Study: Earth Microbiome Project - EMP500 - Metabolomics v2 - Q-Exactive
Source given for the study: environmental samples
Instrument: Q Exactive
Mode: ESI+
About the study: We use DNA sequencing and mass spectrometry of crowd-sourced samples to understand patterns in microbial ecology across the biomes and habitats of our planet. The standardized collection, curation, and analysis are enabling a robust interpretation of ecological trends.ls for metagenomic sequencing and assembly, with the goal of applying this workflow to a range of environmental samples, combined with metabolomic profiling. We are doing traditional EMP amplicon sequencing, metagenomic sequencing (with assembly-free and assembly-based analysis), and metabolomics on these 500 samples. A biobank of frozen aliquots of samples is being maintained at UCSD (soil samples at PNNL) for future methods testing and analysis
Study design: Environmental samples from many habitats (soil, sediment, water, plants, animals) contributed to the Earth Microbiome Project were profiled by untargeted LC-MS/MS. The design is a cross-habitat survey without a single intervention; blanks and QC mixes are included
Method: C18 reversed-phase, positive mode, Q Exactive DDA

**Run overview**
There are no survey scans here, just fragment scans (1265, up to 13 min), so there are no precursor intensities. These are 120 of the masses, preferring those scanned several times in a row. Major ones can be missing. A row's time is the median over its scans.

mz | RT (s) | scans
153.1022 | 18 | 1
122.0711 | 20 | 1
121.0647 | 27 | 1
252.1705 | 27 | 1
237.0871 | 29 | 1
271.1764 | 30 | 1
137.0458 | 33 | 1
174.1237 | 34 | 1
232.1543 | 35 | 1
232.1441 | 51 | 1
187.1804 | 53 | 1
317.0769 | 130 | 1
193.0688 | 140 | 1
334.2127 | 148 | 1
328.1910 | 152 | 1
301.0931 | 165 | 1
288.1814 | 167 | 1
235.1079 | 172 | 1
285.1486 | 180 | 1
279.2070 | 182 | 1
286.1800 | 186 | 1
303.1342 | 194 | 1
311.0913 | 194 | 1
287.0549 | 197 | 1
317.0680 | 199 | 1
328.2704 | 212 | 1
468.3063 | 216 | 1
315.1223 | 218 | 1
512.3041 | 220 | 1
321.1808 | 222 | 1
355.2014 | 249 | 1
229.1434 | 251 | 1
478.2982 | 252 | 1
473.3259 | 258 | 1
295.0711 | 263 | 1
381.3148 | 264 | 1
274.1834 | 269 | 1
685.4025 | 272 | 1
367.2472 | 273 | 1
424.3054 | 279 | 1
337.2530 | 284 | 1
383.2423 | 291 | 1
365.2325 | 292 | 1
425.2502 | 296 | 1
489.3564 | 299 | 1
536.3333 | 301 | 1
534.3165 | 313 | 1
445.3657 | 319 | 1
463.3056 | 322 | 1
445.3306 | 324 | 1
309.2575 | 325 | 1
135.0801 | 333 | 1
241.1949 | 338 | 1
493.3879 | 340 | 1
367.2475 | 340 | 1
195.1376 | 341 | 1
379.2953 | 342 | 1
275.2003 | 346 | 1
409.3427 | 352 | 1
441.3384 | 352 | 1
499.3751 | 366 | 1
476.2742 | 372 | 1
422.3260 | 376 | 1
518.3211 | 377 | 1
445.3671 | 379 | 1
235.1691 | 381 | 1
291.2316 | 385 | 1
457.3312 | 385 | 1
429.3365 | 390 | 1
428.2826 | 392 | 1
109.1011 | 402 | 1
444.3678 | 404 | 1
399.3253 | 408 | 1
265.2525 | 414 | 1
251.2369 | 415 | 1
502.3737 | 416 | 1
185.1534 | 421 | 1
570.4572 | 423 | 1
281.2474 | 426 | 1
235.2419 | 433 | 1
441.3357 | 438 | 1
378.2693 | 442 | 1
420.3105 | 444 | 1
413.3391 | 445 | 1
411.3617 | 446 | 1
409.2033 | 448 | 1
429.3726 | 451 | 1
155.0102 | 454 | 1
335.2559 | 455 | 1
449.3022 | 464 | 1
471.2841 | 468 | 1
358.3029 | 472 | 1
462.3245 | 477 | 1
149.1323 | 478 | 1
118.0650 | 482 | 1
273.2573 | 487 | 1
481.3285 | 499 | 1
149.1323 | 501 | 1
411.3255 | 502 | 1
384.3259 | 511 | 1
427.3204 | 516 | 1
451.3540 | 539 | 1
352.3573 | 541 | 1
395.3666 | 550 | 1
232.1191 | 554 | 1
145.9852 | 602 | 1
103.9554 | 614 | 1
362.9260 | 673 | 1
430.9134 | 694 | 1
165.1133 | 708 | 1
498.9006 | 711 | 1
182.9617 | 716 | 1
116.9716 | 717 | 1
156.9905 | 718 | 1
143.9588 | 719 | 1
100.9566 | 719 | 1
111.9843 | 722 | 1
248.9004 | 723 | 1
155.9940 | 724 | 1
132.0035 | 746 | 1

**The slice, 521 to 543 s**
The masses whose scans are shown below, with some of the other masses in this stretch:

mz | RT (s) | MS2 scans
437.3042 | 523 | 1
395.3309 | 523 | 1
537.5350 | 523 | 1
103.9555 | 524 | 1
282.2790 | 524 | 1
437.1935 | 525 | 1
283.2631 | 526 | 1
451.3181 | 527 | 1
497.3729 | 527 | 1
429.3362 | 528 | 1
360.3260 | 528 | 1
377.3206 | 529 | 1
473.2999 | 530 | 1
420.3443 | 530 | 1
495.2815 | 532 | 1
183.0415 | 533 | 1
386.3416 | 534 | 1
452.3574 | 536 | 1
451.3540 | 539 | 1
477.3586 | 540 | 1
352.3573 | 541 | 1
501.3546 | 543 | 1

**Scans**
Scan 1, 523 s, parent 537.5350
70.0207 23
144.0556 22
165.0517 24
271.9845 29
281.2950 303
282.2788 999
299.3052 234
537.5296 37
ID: Likely N-[2-(hexadecanoylamino)ethyl]hexadecanamide, CCCCCCCCCCCCCCCC(=O)NCCNC(=O)CCCCCCCCCCCCCCC or a close isomer (C34H68N2O2, [M+H]+). Estimated probability 0.73. Likely class: Fatty Acyls.
Annotated peaks: 281.2950 C18H37N2+; 282.2788 C18H36NO+; 299.3052 C18H39N2O+; 537.5296 C34H69N2O2+ precursor

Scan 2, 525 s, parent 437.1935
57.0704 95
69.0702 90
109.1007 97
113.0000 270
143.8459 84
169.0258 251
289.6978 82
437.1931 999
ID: Ion formula probably C24H30NaO6+. This scan alone may not settle the call. Estimated probability 0.82.
Candidates for C24H30O6 [M+Na]+, with the chance of each: Eplerenone, COC(=O)C1CC2=CC(=O)CCC2(C)C23OC2CC2(C)C(CCC24CCC(=O)O4)C13, p=21%; other, p=79%
Annotated peaks: 57.0704 C4H9+; 69.0702 C5H9+; 109.1007 C8H13+; 169.0258 C9H6NaO2+; 437.1931 C24H30NaO6+ precursor

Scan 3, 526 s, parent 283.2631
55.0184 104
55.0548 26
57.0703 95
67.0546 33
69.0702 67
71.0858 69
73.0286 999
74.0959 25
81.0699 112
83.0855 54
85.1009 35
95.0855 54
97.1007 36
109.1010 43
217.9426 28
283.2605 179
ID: Ion C18H35O2+, likely [M+H]+ of C18H34O2; structure open. Estimated probability 0.86. Likely class: Fatty Acyls.
Annotated peaks: 55.0184 C3H3O+; 57.0703 C4H9+; 69.0702 C5H9+; 71.0858 C5H11+; 73.0286 C3H5O2+; 81.0699 C6H9+; 83.0855 C6H11+; 95.0855 C7H11+; 109.1010 C8H13+; 283.2605 C18H35O2+ precursor

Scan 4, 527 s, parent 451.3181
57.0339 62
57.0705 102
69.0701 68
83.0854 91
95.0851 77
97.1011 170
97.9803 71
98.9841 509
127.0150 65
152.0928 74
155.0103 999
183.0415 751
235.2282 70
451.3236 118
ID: Probably LPA O-20:1, C23H47O6P, as [M+H]+. Estimated probability 0.74.
Annotated peaks: 57.0339 C3H5O+; 57.0705 C4H9+; 69.0701 C5H9+; 83.0854 C6H11+; 95.0851 C7H11+; 97.1011 C7H13+; 98.9841 H4O4P+; 127.0150 C2H8O4P+; 155.0103 C3H8O5P+; 183.0415 C5H12O5P+

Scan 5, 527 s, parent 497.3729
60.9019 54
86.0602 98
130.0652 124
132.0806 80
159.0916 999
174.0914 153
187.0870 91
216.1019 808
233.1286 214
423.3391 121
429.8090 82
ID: [M+H]+ of C31H48N2O3; a weak lead is CCCCCCCCC=CCCCCCCCC(=O)NC(Cc1c[nH]c2ccccc12)C(=O)OCC or something close to it. Estimated probability 0.53. Likely class: Carboxylic acids and derivatives.
Candidates for C31H48N2O3 [M+H]+, with the chance of each: CCCCCCCCC=CCCCCCCCC(=O)NC(Cc1c[nH]c2ccccc12)C(=O)OCC, p=42%; other, p=58%
Annotated peaks: 86.0602 C4H8NO+; 130.0652 C9H8N+; 132.0806 C9H10N+; 159.0916 C10H11N2+; 174.0914 C11H12NO+; 187.0870 C11H11N2O+; 216.1019 C13H14NO2+; 233.1286 C13H17N2O2+

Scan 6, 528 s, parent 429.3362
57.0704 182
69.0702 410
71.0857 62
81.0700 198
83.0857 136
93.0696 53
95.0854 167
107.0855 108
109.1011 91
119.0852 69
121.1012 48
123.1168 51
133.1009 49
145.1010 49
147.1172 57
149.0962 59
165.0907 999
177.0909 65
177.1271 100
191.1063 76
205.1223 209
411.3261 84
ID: Composition C28H45O3+; not identified further. This scan alone may not settle the call. Estimated probability 0.98.
Annotated peaks: 57.0704 C4H9+; 69.0702 C5H9+; 71.0857 C5H11+; 81.0700 C6H9+; 83.0857 C6H11+; 93.0696 C7H9+; 95.0854 C7H11+; 107.0855 C8H11+; 109.1011 C8H13+; 119.0852 C9H11+; 123.1168 C9H15+; 133.1009 C10H13+; 145.1010 C11H13+; 147.1172 C11H15+; 149.0962 C10H13O+; 165.0907 C10H13O2+; 177.0909 C11H13O2+; 177.1271 C12H17O+; 191.1063 C12H15O2+; 205.1223 C13H17O2+; 411.3261 C28H43O2+ loss of H2O

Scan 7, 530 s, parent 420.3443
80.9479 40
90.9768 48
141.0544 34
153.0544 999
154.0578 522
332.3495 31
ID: Composition C24H47NNaO3+; not identified further. This ion alone may not settle the call.

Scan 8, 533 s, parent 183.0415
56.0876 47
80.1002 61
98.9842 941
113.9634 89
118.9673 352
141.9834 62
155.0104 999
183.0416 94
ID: Ion C5H12O5P+, likely [M+H]+ of C5H11O5P; structure open. Estimated probability 0.82.
Candidates for C5H11O5P [M+H]+, with the chance of each: ethyl oxiran-2-ylmethyl hydrogen phosphate, CCOP(=O)(O)OCC1CO1, p=18%; CCOP1(=O)OCC(CO)O1 (in silico), p=9%; CCOP1(=O)OCC(O)CO1 (in silico), p=3%; other, p=70%
Annotated peaks: 98.9842 H4O4P+ loss of C5H8O; 155.0104 C3H8O5P+ loss of C2H4; 183.0416 C5H12O5P+ precursor

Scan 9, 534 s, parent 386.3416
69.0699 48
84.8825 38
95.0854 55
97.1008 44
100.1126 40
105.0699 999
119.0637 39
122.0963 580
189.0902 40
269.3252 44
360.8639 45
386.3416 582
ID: Tentatively the lipid FA 18:1 amide of phenethylamine (C26H43NO, [M+H]+). Estimated probability 0.53.
Annotated peaks: 69.0699 C5H9+; 95.0854 C7H11+; 97.1008 C7H13+; 105.0699 C8H9+; 122.0963 C8H12N+; 386.3416 C26H44NO+ precursor

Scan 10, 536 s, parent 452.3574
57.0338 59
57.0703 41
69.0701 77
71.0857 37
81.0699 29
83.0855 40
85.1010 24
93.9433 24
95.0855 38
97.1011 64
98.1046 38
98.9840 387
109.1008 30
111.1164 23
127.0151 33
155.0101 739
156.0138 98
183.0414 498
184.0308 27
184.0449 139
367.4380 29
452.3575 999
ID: Low-mass fragments fit 97.1011 C7H13+, 95.0855 C7H11+, 83.0855 C6H11+, 71.0857 C5H11+, 69.0701 C5H9+, 57.0703 C4H9+, 57.0338 C3H5O+.

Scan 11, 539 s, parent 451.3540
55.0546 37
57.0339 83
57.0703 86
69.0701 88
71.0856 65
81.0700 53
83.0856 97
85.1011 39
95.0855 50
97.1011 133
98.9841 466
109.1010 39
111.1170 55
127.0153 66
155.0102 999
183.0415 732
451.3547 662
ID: Ion C29H48NaO2+, likely [M+Na]+ of C29H48O2; structure open. This ion alone may not settle the call. Estimated probability 0.74.
Annotated peaks: 57.0339 C3H5O+; 57.0703 C4H9+; 69.0701 C5H9+; 71.0856 C5H11+; 81.0700 C6H9+; 83.0856 C6H11+; 95.0855 C7H11+; 97.1011 C7H13+; 111.1170 C8H15+; 127.0153 C7H4NaO+; 183.0415 C10H8NaO2+; 451.3547 C29H48NaO2+ precursor

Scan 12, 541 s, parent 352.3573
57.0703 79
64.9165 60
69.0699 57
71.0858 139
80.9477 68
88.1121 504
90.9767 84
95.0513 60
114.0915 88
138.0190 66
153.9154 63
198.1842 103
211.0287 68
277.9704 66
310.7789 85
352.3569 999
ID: Composition C23H46NO+; not identified further. Estimated probability 0.98.
Annotated peaks: 57.0703 C4H9+; 69.0699 C5H9+; 71.0858 C5H11+; 88.1121 C5H14N+; 114.0915 C6H12NO+; 198.1842 C12H24NO+; 352.3569 C23H46NO+ precursor

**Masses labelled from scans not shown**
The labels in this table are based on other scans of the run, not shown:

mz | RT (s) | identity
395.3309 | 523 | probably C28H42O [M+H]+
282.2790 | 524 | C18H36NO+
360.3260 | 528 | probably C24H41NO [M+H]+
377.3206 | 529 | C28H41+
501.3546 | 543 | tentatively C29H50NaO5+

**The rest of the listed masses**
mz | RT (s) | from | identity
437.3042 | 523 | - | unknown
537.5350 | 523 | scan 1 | likely N-[2-(hexadecanoylamino)ethyl]hexadecanamide or an isomer, C34H68N2O2 [M+H]+, usually a lab contaminant
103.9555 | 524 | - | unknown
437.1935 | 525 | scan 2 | tentatively C24H30NaO6+
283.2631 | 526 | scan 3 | probably C18H34O2 [M+H]+
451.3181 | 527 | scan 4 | likely LPA O-20:1, C23H47O6P [M+H]+
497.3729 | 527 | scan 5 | tentatively CCCCCCCCC=CCCCCCCCC(=O)NC(Cc1c[nH]c2ccccc12)C(=O)OCC or an isomer, C31H48N2O3 [M+H]+
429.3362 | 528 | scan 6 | probably C28H45O3+
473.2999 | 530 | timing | probably [M+Na]+ of the molecule that gives 451.3181 (likely LPA O-20:1)
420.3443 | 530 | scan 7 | probably C24H47NNaO3+
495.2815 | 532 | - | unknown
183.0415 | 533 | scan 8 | probably C5H11O5P [M+H]+
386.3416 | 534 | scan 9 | tentatively FA 18:1 amide of phenethylamine, C26H43NO [M+H]+
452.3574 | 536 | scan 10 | unknown
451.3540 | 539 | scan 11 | probably C29H48O2 [M+Na]+
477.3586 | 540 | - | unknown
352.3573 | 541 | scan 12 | C23H46NO+

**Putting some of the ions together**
- At 527 s, 2 masses probably come from one molecule, likely LPA O-20:1 (C23H47O6P): 451.3181 [M+H]+ and 473.2999 [M+Na]+.